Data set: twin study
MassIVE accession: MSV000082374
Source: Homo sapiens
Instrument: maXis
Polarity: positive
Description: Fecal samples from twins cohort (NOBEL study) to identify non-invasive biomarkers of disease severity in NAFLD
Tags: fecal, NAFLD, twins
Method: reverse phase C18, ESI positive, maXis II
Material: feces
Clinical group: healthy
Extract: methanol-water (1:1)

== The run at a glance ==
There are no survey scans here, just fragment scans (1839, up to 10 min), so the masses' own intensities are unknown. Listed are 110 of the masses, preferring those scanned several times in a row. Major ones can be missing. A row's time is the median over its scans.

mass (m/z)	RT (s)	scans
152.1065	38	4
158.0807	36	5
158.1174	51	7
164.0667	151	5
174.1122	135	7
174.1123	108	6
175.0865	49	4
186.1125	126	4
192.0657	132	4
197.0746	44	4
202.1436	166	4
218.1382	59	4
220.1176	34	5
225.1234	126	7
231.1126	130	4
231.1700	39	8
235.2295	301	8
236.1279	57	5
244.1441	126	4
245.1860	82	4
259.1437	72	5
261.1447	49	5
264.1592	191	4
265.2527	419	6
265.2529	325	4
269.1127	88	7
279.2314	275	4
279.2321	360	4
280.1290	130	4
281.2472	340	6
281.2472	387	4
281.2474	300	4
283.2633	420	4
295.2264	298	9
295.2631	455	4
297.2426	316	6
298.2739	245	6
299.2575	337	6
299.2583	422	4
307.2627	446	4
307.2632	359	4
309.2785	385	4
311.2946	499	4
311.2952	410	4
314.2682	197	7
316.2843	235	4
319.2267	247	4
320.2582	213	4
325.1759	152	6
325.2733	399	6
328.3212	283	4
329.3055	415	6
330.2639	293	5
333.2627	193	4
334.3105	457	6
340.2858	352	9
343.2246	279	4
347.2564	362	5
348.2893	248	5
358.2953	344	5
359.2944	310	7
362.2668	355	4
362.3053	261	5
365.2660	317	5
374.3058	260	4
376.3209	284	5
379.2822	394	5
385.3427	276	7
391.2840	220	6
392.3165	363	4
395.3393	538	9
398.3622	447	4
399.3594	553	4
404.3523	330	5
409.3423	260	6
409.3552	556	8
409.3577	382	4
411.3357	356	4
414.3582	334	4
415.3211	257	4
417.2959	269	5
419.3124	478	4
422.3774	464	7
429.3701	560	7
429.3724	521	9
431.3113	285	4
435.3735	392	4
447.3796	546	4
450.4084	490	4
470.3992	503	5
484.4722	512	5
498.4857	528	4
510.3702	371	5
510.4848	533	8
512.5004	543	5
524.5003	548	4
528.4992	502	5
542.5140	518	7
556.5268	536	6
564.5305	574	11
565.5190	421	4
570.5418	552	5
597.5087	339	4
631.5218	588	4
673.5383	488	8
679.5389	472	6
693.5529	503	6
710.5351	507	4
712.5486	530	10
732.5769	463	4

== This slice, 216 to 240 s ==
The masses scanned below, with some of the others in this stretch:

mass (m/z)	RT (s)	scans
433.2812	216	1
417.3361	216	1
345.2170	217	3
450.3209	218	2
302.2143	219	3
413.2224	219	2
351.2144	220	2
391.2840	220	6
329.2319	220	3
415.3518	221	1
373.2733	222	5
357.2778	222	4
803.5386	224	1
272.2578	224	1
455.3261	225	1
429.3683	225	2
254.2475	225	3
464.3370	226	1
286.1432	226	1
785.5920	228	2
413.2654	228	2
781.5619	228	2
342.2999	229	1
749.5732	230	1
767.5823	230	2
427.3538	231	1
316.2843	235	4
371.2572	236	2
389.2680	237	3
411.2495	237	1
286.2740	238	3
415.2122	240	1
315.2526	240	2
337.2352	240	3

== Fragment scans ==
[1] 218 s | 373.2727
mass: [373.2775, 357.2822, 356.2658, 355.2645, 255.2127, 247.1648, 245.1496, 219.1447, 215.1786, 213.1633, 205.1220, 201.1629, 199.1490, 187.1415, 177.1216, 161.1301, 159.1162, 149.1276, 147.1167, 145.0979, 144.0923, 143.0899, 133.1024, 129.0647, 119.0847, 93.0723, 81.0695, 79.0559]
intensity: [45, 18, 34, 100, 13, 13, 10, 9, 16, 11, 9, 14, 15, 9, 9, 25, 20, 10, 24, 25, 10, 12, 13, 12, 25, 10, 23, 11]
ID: Composition C24H37O3+; not identified further. Estimated probability 0.99.
Peak assignments: 81.0695 C6H9+; 119.0847 C9H11+; 144.0923 C11H12+•; 147.1167 C11H15+; 159.1162 C12H15+; 199.1490 C15H19+ (loss of C9H18O3); 201.1629 C15H21+ (loss of C9H16O3); 205.1220 C13H17O2+ (loss of C11H20O); 213.1633 C16H21+ (loss of C8H16O3); 215.1786 C16H23+ (loss of C8H14O3); 355.2645 C24H35O2+ (loss of H2O)

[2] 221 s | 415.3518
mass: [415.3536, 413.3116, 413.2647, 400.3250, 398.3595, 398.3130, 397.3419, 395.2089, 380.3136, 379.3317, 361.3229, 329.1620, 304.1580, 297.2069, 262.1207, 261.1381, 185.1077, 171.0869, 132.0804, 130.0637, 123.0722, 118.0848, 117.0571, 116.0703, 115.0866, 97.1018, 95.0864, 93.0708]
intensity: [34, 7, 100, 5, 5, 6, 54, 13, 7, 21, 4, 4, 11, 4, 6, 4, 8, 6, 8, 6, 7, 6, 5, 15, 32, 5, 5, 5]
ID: Neutral losses: H2O to 397.3419, 2 H2O to 379.3317. By mass alone: 132.0804 C9H10N+, 116.0703 C5H10NO2+, 115.0866 C5H11N2O+. No confident formula. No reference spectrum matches.

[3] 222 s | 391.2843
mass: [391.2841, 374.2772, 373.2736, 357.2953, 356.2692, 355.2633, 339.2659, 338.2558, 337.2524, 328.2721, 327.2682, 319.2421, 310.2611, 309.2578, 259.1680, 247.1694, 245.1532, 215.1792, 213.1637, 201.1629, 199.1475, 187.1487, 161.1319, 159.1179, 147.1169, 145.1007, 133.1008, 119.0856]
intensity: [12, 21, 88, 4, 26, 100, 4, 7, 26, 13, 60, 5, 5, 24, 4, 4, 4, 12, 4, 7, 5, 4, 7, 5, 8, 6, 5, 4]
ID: Formula C24H38O4, ion [M+H]+. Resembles 12-Ketolithocholic acid (CC(CCC(=O)O)C1CCC2C3CCC4CC(O)CCC4(C)C3CC(=O)C12C) but not peak for peak; possibly an isomer. Compound class: Lipids and lipid-like molecules / Steroids and steroid derivatives.
Peak assignments: 119.0856 C9H11+; 133.1008 C10H13+; 145.1007 C11H13+; 147.1169 C11H15+; 161.1319 C12H17+; 187.1487 C14H19+; 199.1475 C15H19+ (loss of C9H20O4); 201.1629 C15H21+ (loss of C9H18O4); 213.1637 C16H21+ (loss of C8H18O4); 215.1792 C16H23+ (loss of C8H16O4); 245.1532 C16H21O2+ (loss of C8H18O2); 247.1694 C16H23O2+ (loss of C8H16O2); 259.1680 C17H23O2+ (loss of C7H16O2); 309.2578 C23H33+; 319.2421 C24H31+; 327.2682 C23H35O+ (loss of CH2O2 + H2O); 337.2524 C24H33O+ (loss of 3 H2O); 355.2633 C24H35O2+ (loss of 2 H2O); 373.2736 C24H37O3+ (loss of H2O); 391.2841 precursor

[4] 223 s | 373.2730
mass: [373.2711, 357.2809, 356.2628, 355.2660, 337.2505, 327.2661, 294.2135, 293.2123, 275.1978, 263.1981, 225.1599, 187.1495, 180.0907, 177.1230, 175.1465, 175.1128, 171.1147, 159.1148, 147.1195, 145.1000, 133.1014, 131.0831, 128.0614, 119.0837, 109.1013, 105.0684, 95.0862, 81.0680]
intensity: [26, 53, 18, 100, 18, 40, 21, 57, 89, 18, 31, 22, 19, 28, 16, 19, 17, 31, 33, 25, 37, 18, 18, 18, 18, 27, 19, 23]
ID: Appears at about the same time as scan 3, and the two masses fit one molecule, C24H38O4, as [M+H]+ there and [M+H-H2O]+ here. The ion is then C24H37O3+.

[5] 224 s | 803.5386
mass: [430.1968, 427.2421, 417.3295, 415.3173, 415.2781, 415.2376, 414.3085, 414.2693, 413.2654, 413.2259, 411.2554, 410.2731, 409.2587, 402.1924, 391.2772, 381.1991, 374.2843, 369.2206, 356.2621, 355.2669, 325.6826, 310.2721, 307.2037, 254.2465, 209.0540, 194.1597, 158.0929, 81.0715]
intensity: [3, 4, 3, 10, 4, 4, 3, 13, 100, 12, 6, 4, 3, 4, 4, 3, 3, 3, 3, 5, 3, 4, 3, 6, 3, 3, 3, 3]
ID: Appears at about the same time as scan 3, and together they fit one molecule, C24H38O4, as [M+H]+ there and [2M+Na]+ here. That would make the ion C48H76NaO8+.
Peak assignments: 415.2781 C24H40NaO4+

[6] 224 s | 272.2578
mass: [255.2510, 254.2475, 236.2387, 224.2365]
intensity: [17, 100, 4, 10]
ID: A weak lead: SPB 16:1;O2, C16H33NO2, [M+H]+. Estimated probability 0.50.
Peak assignments: 224.2365 C15H30N+ (loss of CH4O2); 254.2475 C16H32NO+ (loss of H2O)

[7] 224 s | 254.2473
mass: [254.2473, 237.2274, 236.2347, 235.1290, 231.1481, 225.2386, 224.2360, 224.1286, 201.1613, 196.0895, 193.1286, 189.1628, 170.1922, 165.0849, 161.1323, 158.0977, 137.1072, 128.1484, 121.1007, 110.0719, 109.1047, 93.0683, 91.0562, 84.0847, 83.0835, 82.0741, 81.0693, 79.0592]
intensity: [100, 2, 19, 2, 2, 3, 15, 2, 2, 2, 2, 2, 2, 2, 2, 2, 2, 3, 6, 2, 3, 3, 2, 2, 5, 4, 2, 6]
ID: Composition C16H32NO+; not identified further.

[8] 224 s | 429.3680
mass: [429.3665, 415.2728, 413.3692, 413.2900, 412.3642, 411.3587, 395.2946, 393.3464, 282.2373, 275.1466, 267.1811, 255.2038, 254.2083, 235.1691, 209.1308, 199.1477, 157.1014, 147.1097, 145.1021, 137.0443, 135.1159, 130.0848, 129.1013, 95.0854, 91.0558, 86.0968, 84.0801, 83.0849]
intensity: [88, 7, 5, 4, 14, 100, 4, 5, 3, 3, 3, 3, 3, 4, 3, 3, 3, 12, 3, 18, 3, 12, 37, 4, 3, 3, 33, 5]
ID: Best ion formula, uncertain: C24H49N2O4+. Estimated probability 0.88.
Peak assignments: 83.0849 C6H11+; 84.0801 C5H10N+; 129.1013 C6H13N2O+; 393.3464 C24H45N2O2+ (loss of 2 H2O); 411.3587 C24H47N2O3+ (loss of H2O); 429.3665 precursor

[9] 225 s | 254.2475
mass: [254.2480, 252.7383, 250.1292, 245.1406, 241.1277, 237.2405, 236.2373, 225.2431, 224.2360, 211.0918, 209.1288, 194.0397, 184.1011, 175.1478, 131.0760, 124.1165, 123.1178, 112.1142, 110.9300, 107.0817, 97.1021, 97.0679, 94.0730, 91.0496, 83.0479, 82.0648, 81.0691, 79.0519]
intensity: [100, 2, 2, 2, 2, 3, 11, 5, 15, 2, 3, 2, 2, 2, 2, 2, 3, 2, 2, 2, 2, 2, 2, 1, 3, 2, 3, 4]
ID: Composition C16H32NO+; not identified further.

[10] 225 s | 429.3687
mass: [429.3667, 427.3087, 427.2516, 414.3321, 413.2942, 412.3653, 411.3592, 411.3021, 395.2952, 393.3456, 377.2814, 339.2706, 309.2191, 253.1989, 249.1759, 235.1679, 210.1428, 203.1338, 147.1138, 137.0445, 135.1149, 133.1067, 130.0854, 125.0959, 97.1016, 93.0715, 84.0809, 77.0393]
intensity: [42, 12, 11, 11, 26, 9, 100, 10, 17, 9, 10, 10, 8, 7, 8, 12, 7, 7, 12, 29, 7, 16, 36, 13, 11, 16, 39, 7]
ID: Best ion formula, uncertain: C24H49N2O4+. Estimated probability 0.85.
Peak assignments: 77.0393 C6H5+; 84.0809 C5H10N+; 97.1016 C7H13+; 125.0959 C8H13O+; 130.0854 C6H12NO2+; 235.1679 C15H23O2+; 393.3456 C24H45N2O2+ (loss of 2 H2O); 411.3592 C24H47N2O3+ (loss of H2O); 429.3667 precursor

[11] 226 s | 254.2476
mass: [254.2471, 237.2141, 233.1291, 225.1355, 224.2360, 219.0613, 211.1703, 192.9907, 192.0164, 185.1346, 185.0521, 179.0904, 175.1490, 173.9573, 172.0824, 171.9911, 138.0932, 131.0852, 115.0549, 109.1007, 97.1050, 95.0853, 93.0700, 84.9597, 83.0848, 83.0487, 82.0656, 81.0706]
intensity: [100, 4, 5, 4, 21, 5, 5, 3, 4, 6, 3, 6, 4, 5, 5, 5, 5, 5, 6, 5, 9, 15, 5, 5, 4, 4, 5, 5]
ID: Ion C16H32NO+, likely [M+H]+ of C16H31NO; structure open.

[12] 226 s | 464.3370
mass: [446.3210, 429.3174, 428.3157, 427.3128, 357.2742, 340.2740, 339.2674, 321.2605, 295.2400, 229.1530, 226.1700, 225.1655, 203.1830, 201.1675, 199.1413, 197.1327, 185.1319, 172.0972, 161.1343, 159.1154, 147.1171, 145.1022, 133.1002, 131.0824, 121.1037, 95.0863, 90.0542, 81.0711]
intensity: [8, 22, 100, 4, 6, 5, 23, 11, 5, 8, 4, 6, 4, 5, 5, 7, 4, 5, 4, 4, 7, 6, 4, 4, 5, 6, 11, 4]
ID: Composition C27H46NO5+; not identified further. Estimated probability 0.96. Class: Steroids and steroid derivatives. This scan alone may not settle the call.
Peak assignments: 90.0542 C3H8NO2+; 95.0863 C7H11+; 133.1002 C10H13+; 147.1171 C11H15+; 159.1154 C12H15+; 172.0972 C8H14NO3+; 185.1319 C14H17+; 197.1327 C15H17+; 339.2674 C24H35O+; 428.3157 C27H42NO3+ (loss of 2 H2O)

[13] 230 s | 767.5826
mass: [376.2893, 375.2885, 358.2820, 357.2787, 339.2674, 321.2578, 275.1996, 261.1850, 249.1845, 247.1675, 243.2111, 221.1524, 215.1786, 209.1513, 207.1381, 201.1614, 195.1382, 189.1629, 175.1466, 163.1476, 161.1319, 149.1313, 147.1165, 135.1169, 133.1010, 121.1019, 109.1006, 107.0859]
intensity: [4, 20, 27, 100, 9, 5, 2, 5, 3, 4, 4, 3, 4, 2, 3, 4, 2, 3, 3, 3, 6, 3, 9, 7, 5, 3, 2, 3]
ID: Ion C48H79O7+, likely [M+H]+ of C48H78O7; structure open. Estimated probability 0.89. Class: Steroids and steroid derivatives.
Peak assignments: 133.1010 C10H13+; 135.1169 C10H15+; 147.1165 C11H15+; 161.1319 C12H17+; 215.1786 C16H23+; 247.1675 C16H23O2+; 261.1850 C17H25O2+; 321.2578 C24H33+; 339.2674 C24H35O+; 357.2787 C24H37O2+; 375.2885 C24H39O3+
Structure candidates for C48H78O7 [M+H]+, most likely first: CC(CCC(=O)OC1CCC2(C)C(C1)CC(O)C1C2CCC2(C)C(C(C)CCC(=O)O)CCC12)C1CCC2C3C(O)CC4CC(O)CCC4(C)C3CCC12C: 12%; CC(CCC(=O)OC1CCC2(C)C(CCC3C2CC(O)C2(C)C(C(C)CCC(=O)O)CCC32)C1)C1CCC2C3CCC4CC(O)CCC4(C)C3CC(O)C12C: 8%; CC(CCC(=O)O)C1CCC2C3C(O)CC4CC(OC(=O)CCC(C)C5CCC6C7CCC8CC(O)CCC8(C)C7CC(O)C56C)CCC4(C)C3CCC12C: 3%; CC(CCC(=O)OC1CCC2(C)C(C1)CC(O)C1C2CCC2(C)C(C(C)CCC(=O)O)CCC12)C1CCC2C3CC(O)C4CC(O)CCC4(C)C3CCC12C: 3%; CC(CCC(=O)OC1CC2CC(O)CCC2(C)C2CCC3(C)C(C(C)CCC(=O)O)CCC3C12)C1CCC2C3C(O)CC4CC(O)CCC4(C)C3CCC12C: 3%; something else: 71%

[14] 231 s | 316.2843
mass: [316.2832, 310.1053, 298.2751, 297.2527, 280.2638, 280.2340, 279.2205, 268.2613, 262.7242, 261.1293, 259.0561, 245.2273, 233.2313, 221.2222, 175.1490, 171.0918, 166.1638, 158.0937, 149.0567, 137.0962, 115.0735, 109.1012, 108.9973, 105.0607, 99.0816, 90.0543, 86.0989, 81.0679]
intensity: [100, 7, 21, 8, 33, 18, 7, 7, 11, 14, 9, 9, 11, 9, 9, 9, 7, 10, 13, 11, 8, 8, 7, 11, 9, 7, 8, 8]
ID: Best ion formula, uncertain: C18H38NO3+.

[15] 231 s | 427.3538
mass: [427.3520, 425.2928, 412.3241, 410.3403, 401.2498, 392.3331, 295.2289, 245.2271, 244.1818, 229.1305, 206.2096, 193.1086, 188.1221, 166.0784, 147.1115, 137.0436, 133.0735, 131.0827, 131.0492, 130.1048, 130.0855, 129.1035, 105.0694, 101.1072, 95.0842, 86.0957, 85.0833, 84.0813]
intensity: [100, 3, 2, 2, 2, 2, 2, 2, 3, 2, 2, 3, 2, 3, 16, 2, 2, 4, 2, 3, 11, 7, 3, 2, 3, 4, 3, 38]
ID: Ion C24H47N2O4+, likely [M+H]+ of C24H46N2O4; structure open. Estimated probability 0.80.
Peak assignments: 84.0813 C5H10N+; 86.0957 C5H12N+; 95.0842 C7H11+; 101.1072 C5H13N2+; 105.0694 C8H9+; 130.0855 C6H12NO2+; 131.0492 C9H7O+; 147.1115 C6H15N2O2+; 427.3520 precursor

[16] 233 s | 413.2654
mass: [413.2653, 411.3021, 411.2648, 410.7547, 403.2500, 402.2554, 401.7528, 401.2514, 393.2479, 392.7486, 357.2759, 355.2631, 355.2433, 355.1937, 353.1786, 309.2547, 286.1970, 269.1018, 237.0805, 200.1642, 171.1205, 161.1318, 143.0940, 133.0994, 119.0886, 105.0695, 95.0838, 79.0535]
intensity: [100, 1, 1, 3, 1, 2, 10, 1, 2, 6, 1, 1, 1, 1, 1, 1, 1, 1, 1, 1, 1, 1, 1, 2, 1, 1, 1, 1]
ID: Best ion formula, uncertain: C24H38NaO4+. This scan alone may not settle the call.

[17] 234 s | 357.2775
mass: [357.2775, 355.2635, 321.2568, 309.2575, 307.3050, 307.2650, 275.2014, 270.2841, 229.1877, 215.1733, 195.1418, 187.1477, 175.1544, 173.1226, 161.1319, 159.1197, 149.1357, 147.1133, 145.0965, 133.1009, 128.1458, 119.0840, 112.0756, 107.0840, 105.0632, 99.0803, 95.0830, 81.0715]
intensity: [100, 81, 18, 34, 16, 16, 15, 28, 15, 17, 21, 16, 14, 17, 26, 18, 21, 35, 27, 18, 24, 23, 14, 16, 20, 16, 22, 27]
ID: Best ion formula, uncertain: C24H37O2+. Much of the strong signal is not assigned to this ion.

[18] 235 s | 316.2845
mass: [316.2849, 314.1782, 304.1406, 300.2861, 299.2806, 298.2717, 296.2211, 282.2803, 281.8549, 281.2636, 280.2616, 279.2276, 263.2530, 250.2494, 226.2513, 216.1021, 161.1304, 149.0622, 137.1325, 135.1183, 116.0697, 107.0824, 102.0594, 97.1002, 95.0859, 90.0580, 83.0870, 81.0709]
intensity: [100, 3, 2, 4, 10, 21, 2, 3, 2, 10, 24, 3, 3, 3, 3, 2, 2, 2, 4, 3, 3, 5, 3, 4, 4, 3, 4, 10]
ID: Composition C18H38NO3+; not identified further. Estimated probability 0.97.
Peak assignments: 95.0859 C7H11+; 97.1002 C7H13+; 116.0697 C5H10NO2+; 137.1325 C10H17+; 226.2513 C15H32N+ (loss of C3H6O3); 280.2616 C18H34NO+ (loss of 2 H2O); 298.2717 C18H36NO2+ (loss of H2O); 316.2849 precursor

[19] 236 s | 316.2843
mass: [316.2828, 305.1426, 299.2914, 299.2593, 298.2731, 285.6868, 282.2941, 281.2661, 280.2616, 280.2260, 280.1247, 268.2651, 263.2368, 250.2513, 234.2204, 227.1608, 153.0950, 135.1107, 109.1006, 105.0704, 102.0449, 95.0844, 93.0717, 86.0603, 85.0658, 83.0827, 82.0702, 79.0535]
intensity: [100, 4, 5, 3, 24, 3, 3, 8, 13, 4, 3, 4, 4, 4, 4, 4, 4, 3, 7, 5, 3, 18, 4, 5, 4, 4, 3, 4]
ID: Composition C18H38NO3+; not identified further. Estimated probability 0.99.
Peak assignments: 79.0535 C6H7+; 86.0603 C4H8NO+; 95.0844 C7H11+; 105.0704 C8H9+; 109.1006 C8H13+; 234.2204 C16H28N+; 250.2513 C17H32N+; 263.2368 C18H31O+ (loss of 2 H2O + NH3); 280.2616 C18H34NO+ (loss of 2 H2O); 298.2731 C18H36NO2+ (loss of H2O); 299.2593 C18H35O3+ (loss of NH3); 316.2828 precursor
Structure candidates, most likely first: FA 18:1+1O, CCCCCCCCC1OC1CCCCCCCC(=O)O as [M+NH4]+: 7%; Prosopine, CC(O)CCCCCCCCCCC1CCC(O)C(CO)N1 as [M+H]+: 5%; something else: 88%

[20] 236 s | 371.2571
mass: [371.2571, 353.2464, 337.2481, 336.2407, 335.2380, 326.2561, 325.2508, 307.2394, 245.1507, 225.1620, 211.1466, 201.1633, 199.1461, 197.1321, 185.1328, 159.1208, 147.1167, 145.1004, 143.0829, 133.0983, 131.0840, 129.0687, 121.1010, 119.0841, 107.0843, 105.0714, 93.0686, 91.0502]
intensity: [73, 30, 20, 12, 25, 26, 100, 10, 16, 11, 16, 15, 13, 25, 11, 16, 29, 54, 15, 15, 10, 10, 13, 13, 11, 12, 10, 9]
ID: Composition C24H35O3+; not identified further. Estimated probability 1.00. Class: Steroids and steroid derivatives.
Peak assignments: 93.0686 C7H9+; 107.0843 C8H11+; 121.1010 C9H13+; 129.0687 C10H9+; 145.1004 C11H13+; 147.1167 C11H15+; 185.1328 C14H17+ (loss of C10H18O3); 197.1321 C15H17+ (loss of C9H18O3); 201.1633 C15H21+ (loss of C9H14O3); 211.1466 C16H19+ (loss of C8H16O3); 225.1620 C17H21+ (loss of C7H14O3); 307.2394 C23H31+ (loss of CH2O2 + H2O); 325.2508 C23H33O+ (loss of CH2O2); 335.2380 C24H31O+ (loss of 2 H2O); 353.2464 C24H33O2+ (loss of H2O); 371.2571 precursor

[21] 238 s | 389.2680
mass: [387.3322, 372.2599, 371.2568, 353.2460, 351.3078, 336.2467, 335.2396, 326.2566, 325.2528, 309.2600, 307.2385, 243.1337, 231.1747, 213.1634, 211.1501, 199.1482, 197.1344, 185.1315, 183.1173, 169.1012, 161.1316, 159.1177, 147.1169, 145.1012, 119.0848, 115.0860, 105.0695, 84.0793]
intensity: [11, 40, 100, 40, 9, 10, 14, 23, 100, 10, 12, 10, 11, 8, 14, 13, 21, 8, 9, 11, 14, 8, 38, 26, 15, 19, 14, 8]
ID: Composition C24H37O4+; not identified further. Estimated probability 1.00. Class: Steroids and steroid derivatives.
Peak assignments: 105.0695 C8H9+; 119.0848 C9H11+; 145.1012 C11H13+; 147.1169 C11H15+; 161.1316 C12H17+; 169.1012 C13H13+; 183.1173 C14H15+; 185.1315 C14H17+; 199.1482 C15H19+ (loss of C9H18O4); 213.1634 C16H21+ (loss of C8H16O4); 231.1747 C16H23O+ (loss of C8H14O3); 325.2528 C23H33O+ (loss of CH2O2 + H2O); 353.2460 C24H33O2+ (loss of 2 H2O); 371.2568 C24H35O3+ (loss of H2O)

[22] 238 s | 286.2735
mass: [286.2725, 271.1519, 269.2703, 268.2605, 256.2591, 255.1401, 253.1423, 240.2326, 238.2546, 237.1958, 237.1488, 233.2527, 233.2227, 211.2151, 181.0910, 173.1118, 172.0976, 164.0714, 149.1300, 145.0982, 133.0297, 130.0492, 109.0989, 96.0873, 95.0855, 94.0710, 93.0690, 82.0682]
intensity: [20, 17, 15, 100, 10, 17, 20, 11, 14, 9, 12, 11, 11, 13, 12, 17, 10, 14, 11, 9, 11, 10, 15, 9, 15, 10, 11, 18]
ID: Ion C17H36NO2+, likely [M+H]+ of C17H35NO2; structure open.

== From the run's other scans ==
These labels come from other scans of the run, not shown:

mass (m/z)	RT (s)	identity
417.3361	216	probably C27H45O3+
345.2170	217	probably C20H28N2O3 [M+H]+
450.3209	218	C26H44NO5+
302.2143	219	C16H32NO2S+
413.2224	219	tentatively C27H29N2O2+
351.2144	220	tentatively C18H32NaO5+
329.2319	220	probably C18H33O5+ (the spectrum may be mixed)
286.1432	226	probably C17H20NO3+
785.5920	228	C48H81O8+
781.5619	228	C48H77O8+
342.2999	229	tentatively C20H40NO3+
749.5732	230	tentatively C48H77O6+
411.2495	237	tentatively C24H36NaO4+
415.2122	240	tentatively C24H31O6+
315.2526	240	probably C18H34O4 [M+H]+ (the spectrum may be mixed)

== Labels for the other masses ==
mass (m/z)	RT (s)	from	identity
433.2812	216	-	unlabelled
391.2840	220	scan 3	tentatively 12-Ketolithocholic acid or an isomer, C24H38O4 [M+H]+
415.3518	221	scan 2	unlabelled
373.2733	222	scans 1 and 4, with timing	probably [M+H-H2O]+ of the molecule that gives 391.2840 (tentatively 12-Ketolithocholic acid or an isomer)
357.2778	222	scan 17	tentatively C24H37O2+ (the spectrum may be mixed)
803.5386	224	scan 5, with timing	probably [2M+Na]+ of the molecule that gives 391.2840 (tentatively 12-Ketolithocholic acid or an isomer)
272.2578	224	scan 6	tentatively SPB 16:1;O2, C16H33NO2 [M+H]+
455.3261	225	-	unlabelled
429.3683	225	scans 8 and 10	tentatively C24H49N2O4+
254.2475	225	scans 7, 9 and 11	probably C16H31NO [M+H]+
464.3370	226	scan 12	probably C27H46NO5+
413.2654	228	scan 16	tentatively C24H38NaO4+
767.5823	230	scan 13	probably C48H78O7 [M+H]+
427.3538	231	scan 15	probably C24H46N2O4 [M+H]+
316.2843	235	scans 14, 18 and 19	tentatively C18H38NO3+
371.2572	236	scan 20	C24H35O3+
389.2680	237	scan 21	C24H37O4+
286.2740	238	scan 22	probably C17H35NO2 [M+H]+
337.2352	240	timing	probably [M+Na]+ of the molecule that gives 315.2526 (C18H34O4)

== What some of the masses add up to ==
- At 220 s, 3 masses probably come from one molecule, tentatively 12-Ketolithocholic acid or an isomer (C24H38O4): 391.2840 [M+H]+, 373.2733 [M+H-H2O]+ and 803.5386 [2M+Na]+.
- At 240 s, 2 masses probably come from one molecule, C18H34O4: 315.2526 [M+H]+ and 337.2352 [M+Na]+.